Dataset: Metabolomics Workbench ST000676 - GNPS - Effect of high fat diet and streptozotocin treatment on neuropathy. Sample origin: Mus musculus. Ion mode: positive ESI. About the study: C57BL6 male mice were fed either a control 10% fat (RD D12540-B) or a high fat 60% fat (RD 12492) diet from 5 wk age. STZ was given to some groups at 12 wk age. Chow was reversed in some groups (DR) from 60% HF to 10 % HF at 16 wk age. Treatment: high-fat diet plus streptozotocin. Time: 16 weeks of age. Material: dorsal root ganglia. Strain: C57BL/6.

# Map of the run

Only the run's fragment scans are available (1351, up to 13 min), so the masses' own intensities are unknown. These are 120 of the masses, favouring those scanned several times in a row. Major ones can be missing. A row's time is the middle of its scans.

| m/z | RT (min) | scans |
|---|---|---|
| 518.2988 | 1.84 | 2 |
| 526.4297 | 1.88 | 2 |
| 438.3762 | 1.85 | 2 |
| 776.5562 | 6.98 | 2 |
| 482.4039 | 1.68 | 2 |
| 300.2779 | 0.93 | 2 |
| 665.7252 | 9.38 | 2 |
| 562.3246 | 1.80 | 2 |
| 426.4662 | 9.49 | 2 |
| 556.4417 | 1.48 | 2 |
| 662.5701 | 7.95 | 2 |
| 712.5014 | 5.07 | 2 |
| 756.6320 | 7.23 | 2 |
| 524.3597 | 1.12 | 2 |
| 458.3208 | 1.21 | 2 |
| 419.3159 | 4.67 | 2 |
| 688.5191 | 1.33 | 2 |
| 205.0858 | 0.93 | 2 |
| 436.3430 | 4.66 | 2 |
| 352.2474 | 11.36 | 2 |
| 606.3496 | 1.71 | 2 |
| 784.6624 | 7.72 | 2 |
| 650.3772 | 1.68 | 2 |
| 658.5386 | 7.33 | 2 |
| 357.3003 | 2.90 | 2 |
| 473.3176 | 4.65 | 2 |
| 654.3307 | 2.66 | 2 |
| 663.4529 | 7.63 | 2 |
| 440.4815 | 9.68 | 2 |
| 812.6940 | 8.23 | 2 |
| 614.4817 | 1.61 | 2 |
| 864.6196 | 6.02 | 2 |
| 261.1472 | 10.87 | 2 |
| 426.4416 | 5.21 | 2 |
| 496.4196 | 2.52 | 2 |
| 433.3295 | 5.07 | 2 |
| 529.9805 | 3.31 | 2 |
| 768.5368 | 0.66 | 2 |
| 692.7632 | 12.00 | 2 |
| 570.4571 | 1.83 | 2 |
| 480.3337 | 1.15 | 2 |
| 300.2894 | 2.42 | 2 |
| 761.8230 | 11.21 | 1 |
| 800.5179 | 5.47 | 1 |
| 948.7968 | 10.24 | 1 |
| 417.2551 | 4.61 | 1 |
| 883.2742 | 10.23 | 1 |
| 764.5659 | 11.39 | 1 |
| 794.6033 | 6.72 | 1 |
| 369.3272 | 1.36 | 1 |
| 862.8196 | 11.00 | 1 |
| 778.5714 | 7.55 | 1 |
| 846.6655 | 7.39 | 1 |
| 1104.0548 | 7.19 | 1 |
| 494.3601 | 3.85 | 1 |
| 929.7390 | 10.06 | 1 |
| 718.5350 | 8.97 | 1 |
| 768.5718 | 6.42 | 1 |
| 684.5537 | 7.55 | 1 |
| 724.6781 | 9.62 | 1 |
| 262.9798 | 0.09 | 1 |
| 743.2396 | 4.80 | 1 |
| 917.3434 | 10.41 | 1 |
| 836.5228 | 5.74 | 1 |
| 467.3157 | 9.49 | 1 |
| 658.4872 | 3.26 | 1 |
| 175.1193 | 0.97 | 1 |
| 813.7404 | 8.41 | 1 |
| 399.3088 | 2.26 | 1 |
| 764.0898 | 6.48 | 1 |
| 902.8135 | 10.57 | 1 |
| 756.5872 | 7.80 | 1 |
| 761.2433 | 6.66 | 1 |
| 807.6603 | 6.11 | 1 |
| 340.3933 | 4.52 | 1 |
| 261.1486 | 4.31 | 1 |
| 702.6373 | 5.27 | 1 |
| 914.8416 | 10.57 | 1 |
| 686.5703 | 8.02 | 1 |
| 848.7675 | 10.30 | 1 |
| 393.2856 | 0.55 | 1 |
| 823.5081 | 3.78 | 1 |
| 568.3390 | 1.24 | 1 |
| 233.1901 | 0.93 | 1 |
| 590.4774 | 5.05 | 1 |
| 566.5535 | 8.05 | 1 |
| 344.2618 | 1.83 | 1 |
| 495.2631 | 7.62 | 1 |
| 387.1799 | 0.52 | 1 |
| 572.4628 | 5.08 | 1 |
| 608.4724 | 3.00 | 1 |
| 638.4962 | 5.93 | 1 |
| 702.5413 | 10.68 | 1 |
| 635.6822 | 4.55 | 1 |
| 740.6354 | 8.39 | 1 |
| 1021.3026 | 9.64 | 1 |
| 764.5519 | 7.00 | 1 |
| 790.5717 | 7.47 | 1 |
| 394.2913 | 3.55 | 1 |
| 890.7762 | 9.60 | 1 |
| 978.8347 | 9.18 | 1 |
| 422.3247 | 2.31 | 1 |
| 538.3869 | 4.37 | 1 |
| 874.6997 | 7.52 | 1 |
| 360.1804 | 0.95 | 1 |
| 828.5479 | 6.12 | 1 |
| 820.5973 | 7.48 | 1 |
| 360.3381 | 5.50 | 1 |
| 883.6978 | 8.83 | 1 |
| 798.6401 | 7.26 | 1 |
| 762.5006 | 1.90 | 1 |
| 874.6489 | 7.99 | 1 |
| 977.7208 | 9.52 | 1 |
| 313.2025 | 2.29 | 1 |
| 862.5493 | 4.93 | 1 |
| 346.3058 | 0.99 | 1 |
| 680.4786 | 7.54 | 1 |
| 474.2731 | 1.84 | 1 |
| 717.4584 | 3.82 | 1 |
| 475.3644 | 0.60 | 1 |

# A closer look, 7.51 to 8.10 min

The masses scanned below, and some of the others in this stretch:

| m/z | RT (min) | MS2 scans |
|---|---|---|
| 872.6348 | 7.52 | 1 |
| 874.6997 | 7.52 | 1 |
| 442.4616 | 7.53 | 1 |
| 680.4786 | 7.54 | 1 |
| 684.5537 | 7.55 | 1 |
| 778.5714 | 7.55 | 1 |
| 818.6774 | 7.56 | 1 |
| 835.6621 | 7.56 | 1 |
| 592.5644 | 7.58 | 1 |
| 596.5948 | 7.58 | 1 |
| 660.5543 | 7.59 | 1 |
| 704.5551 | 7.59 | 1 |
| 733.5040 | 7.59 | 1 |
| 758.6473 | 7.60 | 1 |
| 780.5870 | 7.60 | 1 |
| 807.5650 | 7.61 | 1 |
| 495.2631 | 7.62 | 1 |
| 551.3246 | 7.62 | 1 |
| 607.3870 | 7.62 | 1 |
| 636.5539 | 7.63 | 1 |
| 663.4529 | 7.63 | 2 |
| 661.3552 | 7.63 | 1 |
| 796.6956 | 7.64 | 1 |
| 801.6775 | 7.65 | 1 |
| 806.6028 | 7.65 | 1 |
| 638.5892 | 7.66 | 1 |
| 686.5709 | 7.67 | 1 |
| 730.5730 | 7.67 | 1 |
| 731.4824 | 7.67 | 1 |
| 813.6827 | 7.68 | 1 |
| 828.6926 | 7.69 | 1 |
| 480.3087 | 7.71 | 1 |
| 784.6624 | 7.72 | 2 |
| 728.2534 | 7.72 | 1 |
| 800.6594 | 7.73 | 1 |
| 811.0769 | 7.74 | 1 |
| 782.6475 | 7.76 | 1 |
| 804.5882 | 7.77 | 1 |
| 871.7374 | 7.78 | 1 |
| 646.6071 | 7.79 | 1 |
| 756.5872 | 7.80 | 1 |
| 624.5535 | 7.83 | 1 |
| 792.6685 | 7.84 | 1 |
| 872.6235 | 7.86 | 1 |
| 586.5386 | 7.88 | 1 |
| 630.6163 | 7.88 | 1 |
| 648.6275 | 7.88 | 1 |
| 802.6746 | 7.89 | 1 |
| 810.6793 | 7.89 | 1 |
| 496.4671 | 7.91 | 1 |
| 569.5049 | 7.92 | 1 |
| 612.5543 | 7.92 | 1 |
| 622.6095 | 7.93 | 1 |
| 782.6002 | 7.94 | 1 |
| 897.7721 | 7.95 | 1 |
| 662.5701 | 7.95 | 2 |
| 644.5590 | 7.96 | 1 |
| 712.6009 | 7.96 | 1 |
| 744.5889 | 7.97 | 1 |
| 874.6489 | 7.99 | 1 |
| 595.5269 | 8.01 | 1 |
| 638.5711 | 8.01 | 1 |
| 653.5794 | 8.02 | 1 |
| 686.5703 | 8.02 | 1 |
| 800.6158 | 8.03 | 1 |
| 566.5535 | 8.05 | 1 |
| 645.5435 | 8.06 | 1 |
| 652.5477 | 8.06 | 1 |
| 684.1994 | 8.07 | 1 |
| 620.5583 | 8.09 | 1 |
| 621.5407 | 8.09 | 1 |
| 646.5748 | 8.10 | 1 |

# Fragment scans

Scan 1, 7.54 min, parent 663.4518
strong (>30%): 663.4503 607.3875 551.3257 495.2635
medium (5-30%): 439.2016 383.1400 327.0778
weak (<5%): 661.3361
[M+H]+ of Tris(2,4-di-tert-butylphenyl)phosphate (C42H63O4P); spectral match. c1(OP(=O)(Oc2ccc(C(C)(C)C)cc2C(C)(C)C)Oc2ccc(C(C)(C)C)cc2C(C)(C)C)ccc(C(C)(C)C)cc1C(C)(C)C. Class: Organic phosphoric acids and derivatives.
Fragment ions:
383.1400 C22H24O4P+
439.2016 C26H32O4P+
495.2635 C30H40O4P+
551.3257 C34H48O4P+
607.3875 C38H56O4P+ loss of C4H8
663.4503 C42H64O4P+ precursor

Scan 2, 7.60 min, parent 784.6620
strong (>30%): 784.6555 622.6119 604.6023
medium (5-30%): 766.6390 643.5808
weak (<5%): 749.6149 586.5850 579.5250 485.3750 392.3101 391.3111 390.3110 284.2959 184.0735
Neutral losses: C6H10O5 to 622.6119, C6H12O6 to 604.6023. No formula scored well. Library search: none.

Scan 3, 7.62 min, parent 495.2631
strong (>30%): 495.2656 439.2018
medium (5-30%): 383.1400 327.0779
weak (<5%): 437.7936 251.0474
[M+H]+ of C30H39O4P; best candidate, uncertain: tris(4-tert-butylphenyl) phosphate, CC(C)(C)c1ccc(OP(=O)(Oc2ccc(C(C)(C)C)cc2)Oc2ccc(C(C)(C)C)cc2)cc1. Class: Organic phosphoric acids and derivatives.
Fragment ions:
327.0779 C18H16O4P+
383.1400 C22H24O4P+
439.2018 C26H32O4P+ loss of C4H8
495.2656 C30H40O4P+ precursor
Chance of each structure for C30H39O4P [M+H]+:
tris(4-tert-butylphenyl) phosphate, CC(C)(C)c1ccc(OP(=O)(Oc2ccc(C(C)(C)C)cc2)Oc2ccc(C(C)(C)C)cc2)cc1 0.52
Tris(tert-butylphenyl) phosphate, CC(C)(C)c1ccccc1OP(=O)(Oc1ccccc1C(C)(C)C)Oc1ccccc1C(C)(C)C 0.09
tris[4-(2-methylpropyl)phenyl] phosphate, CC(C)Cc1ccc(OP(=O)(Oc2ccc(CC(C)C)cc2)Oc2ccc(CC(C)C)cc2)cc1 0.06
something else 0.33

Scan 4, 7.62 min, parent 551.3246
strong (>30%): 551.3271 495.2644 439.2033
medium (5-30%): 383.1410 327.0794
Likely formula C34H47O4P ([M+H]+, ion C34H48O4P+).
Fragment ions:
327.0794 C18H16O4P+
383.1410 C22H24O4P+
439.2033 C26H32O4P+
495.2644 C30H40O4P+ loss of C4H8
551.3271 C34H48O4P+ precursor
Chance of each structure for C34H47O4P [M+H]+:
bis(2,4-ditert-butylphenyl) phenyl phosphate, CC(C)(C)c1ccc(OP(=O)(Oc2ccccc2)Oc2ccc(C(C)(C)C)cc2C(C)(C)C)c(C(C)(C)C)c1 0.28
CC(C)(C)c1ccc(OP(=O)(Oc2ccc(C(C)(C)C)cc2)Oc2ccc(C(C)(C)C)cc2C(C)(C)C)cc1 (in silico) 0.03
something else 0.69

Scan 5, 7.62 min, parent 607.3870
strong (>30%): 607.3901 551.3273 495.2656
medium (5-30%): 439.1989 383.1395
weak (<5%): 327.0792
Likely formula C38H55O4P ([M+H]+, ion C38H56O4P+).
Fragment ions:
383.1395 C22H24O4P+
495.2656 C30H40O4P+
551.3273 C34H48O4P+ loss of C4H8
607.3901 C38H56O4P+ precursor
Chance of each structure for C38H55O4P [M+H]+:
CC(C)(C)c1ccc(OP(=O)(Oc2ccc(C(C)(C)C)cc2C(C)(C)C)Oc2ccc(C(C)(C)C)cc2C(C)(C)C)cc1 (in silico) 0.16
(2-tert-butylphenyl) bis(2,4-ditert-butylphenyl) phosphate, CC(C)(C)c1ccc(OP(=O)(Oc2ccccc2C(C)(C)C)Oc2ccc(C(C)(C)C)cc2C(C)(C)C)c(C(C)(C)C)c1 0.04
something else 0.80

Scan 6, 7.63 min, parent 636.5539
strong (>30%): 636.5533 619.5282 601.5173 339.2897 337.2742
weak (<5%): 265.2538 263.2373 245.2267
The fragments point to diacylglycerol: DG 18:1_18:2, C39H70O5, [M+NH4]+.
Fragment ions:
263.2373 C18H31O+
337.2742 C21H37O3+
339.2897 C21H39O3+
601.5173 C39H69O4+ loss of H2O + NH3
619.5282 C39H71O5+ loss of NH3
636.5533 C39H74NO5+ precursor

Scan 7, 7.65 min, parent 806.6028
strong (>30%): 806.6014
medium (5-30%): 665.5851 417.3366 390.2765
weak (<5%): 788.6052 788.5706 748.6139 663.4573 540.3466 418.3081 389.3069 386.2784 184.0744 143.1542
Ion formula C47H85NO7P+; adduct and structure open. Class: Glycerophospholipids.
Fragment ions:
389.3069 C25H41O3+
417.3366 C27H45O3+
540.3466 C29H51NO6P+
806.6014 C47H85NO7P+ precursor

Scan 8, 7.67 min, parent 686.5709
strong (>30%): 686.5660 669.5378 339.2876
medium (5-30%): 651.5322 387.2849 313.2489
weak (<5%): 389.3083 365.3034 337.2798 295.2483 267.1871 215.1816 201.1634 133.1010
Ion formula C43H76NO5+; adduct and structure open.

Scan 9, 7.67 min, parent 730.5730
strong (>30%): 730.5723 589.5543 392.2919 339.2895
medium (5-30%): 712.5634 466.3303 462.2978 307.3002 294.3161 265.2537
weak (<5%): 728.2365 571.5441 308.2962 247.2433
Likely formula C41H80NO7P ([M+H]+, ion C41H81NO7P+). Class: Glycerophospholipids.
Fragment ions:
265.2537 C18H33O+
294.3161 C20H40N+
307.3002 C21H39O+
308.2962 C20H38NO+
339.2895 C21H39O3+
462.2978 C23H45NO6P+
466.3303 C23H49NO6P+
589.5543 C39H73O3+
712.5634 C41H79NO6P+ loss of H2O
730.5723 C41H81NO7P+ precursor

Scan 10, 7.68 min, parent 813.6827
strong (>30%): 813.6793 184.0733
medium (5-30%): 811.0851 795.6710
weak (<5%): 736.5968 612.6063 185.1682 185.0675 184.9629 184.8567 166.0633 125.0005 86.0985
Lipid: SM 42:2;O2 (C47H93N2O6P, [M+H]+). Only the total of carbons and double bonds is known.
Fragment ions:
125.0005 C2H6O4P+
184.0733 C5H15NO4P+
795.6710 C47H92N2O5P+ loss of H2O
813.6793 C47H94N2O6P+ precursor

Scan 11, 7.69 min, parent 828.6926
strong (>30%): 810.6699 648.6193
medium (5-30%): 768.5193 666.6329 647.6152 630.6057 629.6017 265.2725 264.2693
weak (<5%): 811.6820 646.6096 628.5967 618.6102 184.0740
Ion formula C48H94NO9+; adduct and structure open. A better scan would help confirm this.

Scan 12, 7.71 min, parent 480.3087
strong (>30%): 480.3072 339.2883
[M+H]+ of LPE 18:1, C23H46NO7P (rule-based lipid annotation).
Fragment ions:
339.2883 C21H39O3+
480.3072 C23H47NO7P+ precursor

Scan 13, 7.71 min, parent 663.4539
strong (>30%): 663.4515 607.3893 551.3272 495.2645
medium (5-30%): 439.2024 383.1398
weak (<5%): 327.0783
[M+H]+, C42H63O4P, CC(C)(C)c1ccc(OP(=O)(Oc2ccc(C(C)(C)C)cc2C(C)(C)C)Oc2ccc(C(C)(C)C)cc2C(C)(C)C)c(C(C)(C)C)c1, Tris(2,4-di-tert-butylphenyl)phosphate [level 2]. Compound class: Organic acids and derivatives > Organic phosphoric acids and derivatives.
Fragment ions:
383.1398 C22H24O4P+
439.2024 C26H32O4P+
495.2645 C30H40O4P+
551.3272 C34H48O4P+
607.3893 C38H56O4P+ loss of C4H8
663.4515 C42H64O4P+ precursor

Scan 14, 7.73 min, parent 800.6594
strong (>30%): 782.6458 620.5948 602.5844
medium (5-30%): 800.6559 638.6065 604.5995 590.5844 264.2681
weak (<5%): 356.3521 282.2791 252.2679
Likely formula C46H89NO9 ([M+H]+, ion C46H90NO9+). Class: Fatty Acyls.
Fragment ions:
252.2679 C17H34N+
264.2681 C18H34N+
590.5844 C39H76NO2+
602.5844 C40H76NO2+
604.5995 C40H78NO2+
620.5948 C40H78NO3+
638.6065 C40H80NO4+
782.6458 C46H88NO8+ loss of H2O
800.6559 C46H90NO9+ precursor

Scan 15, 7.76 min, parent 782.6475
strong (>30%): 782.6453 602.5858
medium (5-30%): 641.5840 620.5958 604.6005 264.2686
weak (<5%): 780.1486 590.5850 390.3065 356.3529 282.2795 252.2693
Comes out with scan 14, and together they fit one molecule, C46H89NO9, as [M+H]+ there and [M+H-H2O]+ here. Going by this scan only: hexosylceramide; HexCer 18:1;O2/22:1; C46H87NO8; [M+H]+. Double-bond positions are not determined.
Fragment ions:
252.2693 C17H34N+
264.2686 C18H34N+
356.3529 C22H46NO2+
590.5850 C39H76NO2+
602.5858 C40H76NO2+
604.6005 C40H78NO2+
620.5958 C40H78NO3+
641.5840 C43H77O3+
782.6453 C46H88NO8+ precursor

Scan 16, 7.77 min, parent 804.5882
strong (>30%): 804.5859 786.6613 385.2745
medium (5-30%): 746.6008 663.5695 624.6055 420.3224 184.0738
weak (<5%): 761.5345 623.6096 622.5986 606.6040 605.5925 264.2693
Ion formula C47H83NO7P+; adduct and structure open.
Fragment ions:
184.0738 C5H15NO4P+
264.2693 C18H34N+
420.3224 C22H47NO4P+
623.6096 C44H79O+
804.5859 C47H83NO7P+ precursor

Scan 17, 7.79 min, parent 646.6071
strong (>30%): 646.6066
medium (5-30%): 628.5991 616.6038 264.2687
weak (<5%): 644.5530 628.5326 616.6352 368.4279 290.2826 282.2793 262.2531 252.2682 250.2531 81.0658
Neutral losses: H2O to 628.5991. Ranked ion formulas (unconfirmed): C42H80NO3+, score 0.89. Top candidate: [M+H]+ of C42H79NO3. Assuming C42H80NO3+: assigned product ions: 628.5991 C42H78NO2+, 616.6038 C41H78NO2+, 368.4279 C25H54N+, 290.2826 C20H36N+, 282.2793 C18H36NO+, 264.2687 C18H34N+, 262.2531 C18H32N+, 252.2682 C17H34N+. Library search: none.

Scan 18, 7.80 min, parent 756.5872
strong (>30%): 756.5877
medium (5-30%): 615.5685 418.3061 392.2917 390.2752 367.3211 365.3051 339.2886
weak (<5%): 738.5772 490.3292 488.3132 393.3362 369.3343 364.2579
Likely formula C43H82NO7P ([M+H]+, ion C43H83NO7P+). Class: Glycerophospholipids.
Fragment ions:
339.2886 C21H39O3+
365.3051 C23H41O3+
367.3211 C23H43O3+
369.3343 C23H45O3+
390.2752 C20H41NO4P+
392.2917 C20H43NO4P+
393.3362 C25H45O3+
418.3061 C22H45NO4P+
488.3132 C25H47NO6P+
490.3292 C25H49NO6P+
615.5685 C41H75O3+
738.5772 C43H81NO6P+ loss of H2O
756.5877 C43H83NO7P+ precursor

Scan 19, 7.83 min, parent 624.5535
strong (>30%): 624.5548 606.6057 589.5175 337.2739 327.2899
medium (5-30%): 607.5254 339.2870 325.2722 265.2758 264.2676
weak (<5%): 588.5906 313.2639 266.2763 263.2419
DG 35:2, C38H70O5, [M+NH4]+; diacylglycerol by its class-specific fragments.
Fragment ions:
264.2676 C18H34N+
325.2722 C20H37O3+
327.2899 C20H39O3+
337.2739 C21H37O3+
339.2870 C21H39O3+
589.5175 C38H69O4+ loss of H2O + NH3
607.5254 C38H71O5+ loss of NH3
624.5548 C38H74NO5+ precursor

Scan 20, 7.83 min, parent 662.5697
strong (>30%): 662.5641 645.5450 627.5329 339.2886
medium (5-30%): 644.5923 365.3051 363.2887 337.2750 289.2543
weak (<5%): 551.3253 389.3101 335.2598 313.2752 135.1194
The fragments point to diacylglycerol: DG 18:1_20:3, C41H72O5, [M+NH4]+. Chain lengths come from the fragments; sn-positions and double-bond positions are open.
Fragment ions:
289.2543 C20H33O+
335.2598 C21H35O3+
337.2750 C21H37O3+
339.2886 C21H39O3+
363.2887 C23H39O3+
365.3051 C23H41O3+
627.5329 C41H71O4+ loss of H2O + NH3
645.5450 C41H73O5+ loss of NH3

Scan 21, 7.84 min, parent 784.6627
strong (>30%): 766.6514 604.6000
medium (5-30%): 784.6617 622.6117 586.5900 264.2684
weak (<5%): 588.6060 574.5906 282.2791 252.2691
Likely formula C46H89NO8 ([M+H]+, ion C46H90NO8+).
Fragment ions:
264.2684 C18H34N+
282.2791 C18H36NO+
586.5900 C40H76NO+
588.6060 C40H78NO+
604.6000 C40H78NO2+
622.6117 C40H80NO3+
766.6514 C46H88NO7+ loss of H2O
784.6617 C46H90NO8+ precursor

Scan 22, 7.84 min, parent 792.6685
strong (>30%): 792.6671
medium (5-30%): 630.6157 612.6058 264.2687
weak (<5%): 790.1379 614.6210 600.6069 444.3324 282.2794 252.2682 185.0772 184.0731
A weak lead: HexCer 42:2;O2, C48H91NO8, [M+H-H2O]+.
Fragment ions:
252.2682 C17H34N+
264.2687 C18H34N+
282.2794 C18H36NO+
600.6069 C41H78NO+
612.6058 C42H78NO+
614.6210 C42H80NO+
630.6157 C42H80NO2+
792.6671 C48H90NO7+ precursor

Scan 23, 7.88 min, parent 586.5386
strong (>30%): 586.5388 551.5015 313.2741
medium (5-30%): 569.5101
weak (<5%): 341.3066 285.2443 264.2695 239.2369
Level 3: DG 16:0_16:0 | C35H68O5 | [M+NH4]+.
Fragment ions:
313.2741 C19H37O3+
551.5015 C35H67O4+ loss of H2O + NH3
569.5101 C35H69O5+ loss of NH3
586.5388 C35H72NO5+ precursor

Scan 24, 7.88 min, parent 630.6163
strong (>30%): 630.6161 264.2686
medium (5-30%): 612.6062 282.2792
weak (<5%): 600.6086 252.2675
Ion formula C42H80NO2+; adduct and structure open. Class: Sphingolipids.
Fragment ions:
252.2675 C17H34N+
264.2686 C18H34N+
282.2792 C18H36NO+
600.6086 C41H78NO+ loss of CH2O
612.6062 C42H78NO+ loss of H2O
630.6161 C42H80NO2+ precursor

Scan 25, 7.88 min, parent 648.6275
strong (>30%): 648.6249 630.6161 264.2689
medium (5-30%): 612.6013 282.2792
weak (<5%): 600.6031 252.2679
Lipid: Cer 18:1;O2/24:1 (C42H81NO3, [M+H]+). Double-bond positions are not determined.
Fragment ions:
264.2689 C18H34N+
282.2792 C18H36NO+
630.6161 C42H80NO2+ loss of H2O
648.6249 C42H82NO3+ precursor

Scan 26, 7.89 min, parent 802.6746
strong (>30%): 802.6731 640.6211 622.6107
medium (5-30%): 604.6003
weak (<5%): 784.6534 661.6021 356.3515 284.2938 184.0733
Probably HexCer 40:0;O3, C46H91NO9, as [M+H]+.
Fragment ions:
604.6003 C40H78NO2+
622.6107 C40H80NO3+
640.6211 C40H82NO4+
802.6731 C46H92NO9+ precursor

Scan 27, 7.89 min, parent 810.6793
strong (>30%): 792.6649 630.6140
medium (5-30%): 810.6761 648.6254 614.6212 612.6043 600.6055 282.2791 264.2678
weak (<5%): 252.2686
Appears at about the same time as scan 22, and the two masses fit one molecule, C48H91NO8, as [M+H-H2O]+ there and [M+H]+ here. That would make the ion C48H92NO8+.
Fragment ions:
264.2678 C18H34N+
282.2791 C18H36NO+
600.6055 C41H78NO+
614.6212 C42H80NO+
630.6140 C42H80NO2+
648.6254 C42H82NO3+
810.6761 C48H92NO8+ precursor

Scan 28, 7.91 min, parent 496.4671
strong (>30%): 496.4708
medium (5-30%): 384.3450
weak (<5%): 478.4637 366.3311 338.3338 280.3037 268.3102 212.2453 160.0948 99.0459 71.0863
Ranked ion formulas (unconfirmed): C31H62NO3+, score 0.29. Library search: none.

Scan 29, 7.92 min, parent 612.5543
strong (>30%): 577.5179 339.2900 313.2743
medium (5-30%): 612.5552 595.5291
Lipid: DG 16:0_18:1 (C37H70O5, [M+NH4]+).
Fragment ions:
313.2743 C19H37O3+
339.2900 C21H39O3+
577.5179 C37H69O4+ loss of H2O + NH3
595.5291 C37H71O5+ loss of NH3
612.5552 C37H74NO5+ precursor

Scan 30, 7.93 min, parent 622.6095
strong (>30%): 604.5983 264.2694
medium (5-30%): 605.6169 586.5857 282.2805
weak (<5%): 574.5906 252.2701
ceramide; Cer 18:1;O2/22:0; C40H79NO3; [M+H]+.
Fragment ions:
264.2694 C18H34N+
282.2805 C18H36NO+
604.5983 C40H78NO2+ loss of H2O

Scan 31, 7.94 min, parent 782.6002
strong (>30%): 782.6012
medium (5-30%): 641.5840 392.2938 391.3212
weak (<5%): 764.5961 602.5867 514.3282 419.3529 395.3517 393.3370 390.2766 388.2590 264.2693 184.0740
Ion formula C45H85NO7P+; adduct and structure open. Class: Glycerophospholipids.
Fragment ions:
184.0740 C5H15NO4P+
264.2693 C18H34N+
388.2590 C20H39NO4P+
391.3212 C25H43O3+
393.3370 C25H45O3+
395.3517 C25H47O3+
419.3529 C27H47O3+
514.3282 C27H49NO6P+
602.5867 C40H76NO2+
641.5840 C43H77O3+
764.5961 C45H83NO6P+ loss of H2O
782.6012 C45H85NO7P+ precursor

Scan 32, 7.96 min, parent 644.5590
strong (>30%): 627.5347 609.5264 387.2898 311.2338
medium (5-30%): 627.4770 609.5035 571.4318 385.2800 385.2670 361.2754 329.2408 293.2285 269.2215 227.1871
Best ion formula, uncertain: C41H74NO4+.
Fragment ions:
293.2285 C22H29+
361.2754 C23H37O3+
387.2898 C25H39O3+
609.5264 C41H69O3+ loss of H2O + NH3
627.5347 C41H71O4+ loss of NH3

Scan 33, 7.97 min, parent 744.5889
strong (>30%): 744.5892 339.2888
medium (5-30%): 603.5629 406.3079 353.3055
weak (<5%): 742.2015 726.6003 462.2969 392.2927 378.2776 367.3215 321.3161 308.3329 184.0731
Likely formula C42H82NO7P ([M+H]+, ion C42H83NO7P+).
Fragment ions:
339.2888 C21H39O3+
353.3055 C22H41O3+
367.3215 C23H43O3+
462.2969 C23H45NO6P+
744.5892 C42H83NO7P+ precursor

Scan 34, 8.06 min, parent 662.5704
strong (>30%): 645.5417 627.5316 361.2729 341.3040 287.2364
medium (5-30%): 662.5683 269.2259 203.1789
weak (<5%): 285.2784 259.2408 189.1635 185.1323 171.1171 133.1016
Lipid: DG 18:0_20:4 (C41H72O5, [M+NH4]+).
Fragment ions:
203.1789 C15H23+
269.2259 C20H29+
287.2364 C20H31O+
341.3040 C21H41O3+
361.2729 C23H37O3+
627.5316 C41H71O4+ loss of H2O + NH3
645.5417 C41H73O5+ loss of NH3
662.5683 C41H76NO5+ precursor

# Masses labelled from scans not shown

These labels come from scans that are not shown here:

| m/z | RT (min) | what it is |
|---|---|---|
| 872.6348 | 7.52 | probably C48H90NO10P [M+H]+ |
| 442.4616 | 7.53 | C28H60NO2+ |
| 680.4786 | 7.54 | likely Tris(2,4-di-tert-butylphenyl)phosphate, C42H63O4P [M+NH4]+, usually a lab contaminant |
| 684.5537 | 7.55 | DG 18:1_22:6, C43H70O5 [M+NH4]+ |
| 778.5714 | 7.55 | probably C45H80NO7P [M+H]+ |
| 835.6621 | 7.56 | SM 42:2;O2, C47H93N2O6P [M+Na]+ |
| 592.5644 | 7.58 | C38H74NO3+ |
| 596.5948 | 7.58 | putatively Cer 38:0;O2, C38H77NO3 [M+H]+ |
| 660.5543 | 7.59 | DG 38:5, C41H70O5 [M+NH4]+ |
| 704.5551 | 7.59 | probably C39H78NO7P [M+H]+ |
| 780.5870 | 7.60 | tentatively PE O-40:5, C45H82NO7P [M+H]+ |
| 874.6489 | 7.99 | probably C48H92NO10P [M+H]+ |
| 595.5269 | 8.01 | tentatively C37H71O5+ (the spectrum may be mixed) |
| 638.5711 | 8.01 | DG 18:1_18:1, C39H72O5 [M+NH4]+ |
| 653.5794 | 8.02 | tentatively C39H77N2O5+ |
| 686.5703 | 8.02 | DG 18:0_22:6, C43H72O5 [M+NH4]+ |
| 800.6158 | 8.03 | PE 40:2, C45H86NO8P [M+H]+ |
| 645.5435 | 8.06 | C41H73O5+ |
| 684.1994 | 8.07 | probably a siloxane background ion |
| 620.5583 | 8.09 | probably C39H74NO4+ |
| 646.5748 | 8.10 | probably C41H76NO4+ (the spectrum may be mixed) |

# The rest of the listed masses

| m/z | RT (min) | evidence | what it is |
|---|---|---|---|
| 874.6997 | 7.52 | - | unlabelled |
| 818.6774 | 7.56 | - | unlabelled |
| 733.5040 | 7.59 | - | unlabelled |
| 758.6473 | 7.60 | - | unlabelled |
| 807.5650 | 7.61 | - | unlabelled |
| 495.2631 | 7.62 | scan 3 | tentatively tris(4-tert-butylphenyl) phosphate, C30H39O4P [M+H]+, usually a lab contaminant |
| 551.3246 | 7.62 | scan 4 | probably C34H47O4P [M+H]+ |
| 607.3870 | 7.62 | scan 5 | probably C38H55O4P [M+H]+ |
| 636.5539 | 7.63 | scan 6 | DG 18:1_18:2, C39H70O5 [M+NH4]+ |
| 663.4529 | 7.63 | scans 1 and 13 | putatively Tris(2,4-di-tert-butylphenyl)phosphate, C42H63O4P [M+H]+, usually a lab contaminant |
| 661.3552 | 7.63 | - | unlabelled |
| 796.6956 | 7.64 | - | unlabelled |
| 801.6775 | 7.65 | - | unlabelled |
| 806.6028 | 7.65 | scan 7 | C47H85NO7P+ |
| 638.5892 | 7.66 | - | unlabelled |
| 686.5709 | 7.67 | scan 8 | probably C43H76NO5+ |
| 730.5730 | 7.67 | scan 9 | probably C41H80NO7P [M+H]+ |
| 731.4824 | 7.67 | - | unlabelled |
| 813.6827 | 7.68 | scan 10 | SM 42:2;O2, C47H93N2O6P [M+H]+ |
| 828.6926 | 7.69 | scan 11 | probably C48H94NO9+ |
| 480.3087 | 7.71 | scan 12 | LPE 18:1, C23H46NO7P [M+H]+ |
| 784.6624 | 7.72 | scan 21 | probably C46H89NO8 [M+H]+ |
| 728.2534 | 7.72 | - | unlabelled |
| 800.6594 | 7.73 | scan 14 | probably C46H89NO9 [M+H]+ |
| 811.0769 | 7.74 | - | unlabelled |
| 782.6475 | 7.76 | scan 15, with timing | HexCer 18:1;O2/22:1, C46H87NO8 [M+H]+, though it may just be [M+H-H2O]+ of the molecule that gives 800.6594 (C46H89NO9) |
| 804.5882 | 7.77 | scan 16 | C47H83NO7P+ |
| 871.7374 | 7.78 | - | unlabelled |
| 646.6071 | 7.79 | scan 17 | unlabelled |
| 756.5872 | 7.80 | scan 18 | probably C43H82NO7P [M+H]+ |
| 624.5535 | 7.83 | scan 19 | DG 35:2, C38H70O5 [M+NH4]+ |
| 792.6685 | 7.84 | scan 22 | tentatively HexCer 42:2;O2, C48H91NO8 [M+H-H2O]+ |
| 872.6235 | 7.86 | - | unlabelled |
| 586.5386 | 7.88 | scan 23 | DG 16:0_16:0, C35H68O5 [M+NH4]+ |
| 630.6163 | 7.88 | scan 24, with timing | probably [M+H-H2O]+ of the molecule that gives 648.6275 (Cer 18:1;O2/24:1) |
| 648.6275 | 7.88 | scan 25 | Cer 18:1;O2/24:1, C42H81NO3 [M+H]+ |
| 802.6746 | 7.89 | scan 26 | likely HexCer 40:0;O3, C46H91NO9 [M+H]+ |
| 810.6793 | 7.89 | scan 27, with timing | probably [M+H]+ of the molecule that gives 792.6685 (tentatively HexCer 42:2;O2) |
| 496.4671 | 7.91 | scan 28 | unlabelled |
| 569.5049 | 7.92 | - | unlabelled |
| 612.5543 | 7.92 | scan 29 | DG 16:0_18:1, C37H70O5 [M+NH4]+ |
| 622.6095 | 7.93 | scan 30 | Cer 18:1;O2/22:0, C40H79NO3 [M+H]+ |
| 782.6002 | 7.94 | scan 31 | C45H85NO7P+ |
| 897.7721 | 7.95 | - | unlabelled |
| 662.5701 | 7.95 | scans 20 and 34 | DG 18:1_20:3, C41H72O5 [M+NH4]+ |
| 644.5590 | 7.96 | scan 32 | tentatively C41H74NO4+ |
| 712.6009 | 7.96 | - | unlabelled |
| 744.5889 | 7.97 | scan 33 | probably C42H82NO7P [M+H]+ |
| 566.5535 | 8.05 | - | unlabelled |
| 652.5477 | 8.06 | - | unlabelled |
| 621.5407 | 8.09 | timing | probably [M+H]+ of the molecule that gives 638.5711 (DG 18:1_18:1) |

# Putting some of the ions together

- At 7.84 min, 2 masses probably come from one molecule, tentatively HexCer 42:2;O2 (C48H91NO8): 792.6685 [M+H-H2O]+ and 810.6793 [M+H]+.
- At 7.88 min, 2 masses probably come from one molecule, Cer 18:1;O2/24:1 (C42H81NO3): 648.6275 [M+H]+ and 630.6163 [M+H-H2O]+.
- At 8.01 min, 2 masses probably come from one molecule, DG 18:1_18:1 (C39H72O5): 638.5711 [M+NH4]+ and 621.5407 [M+H]+.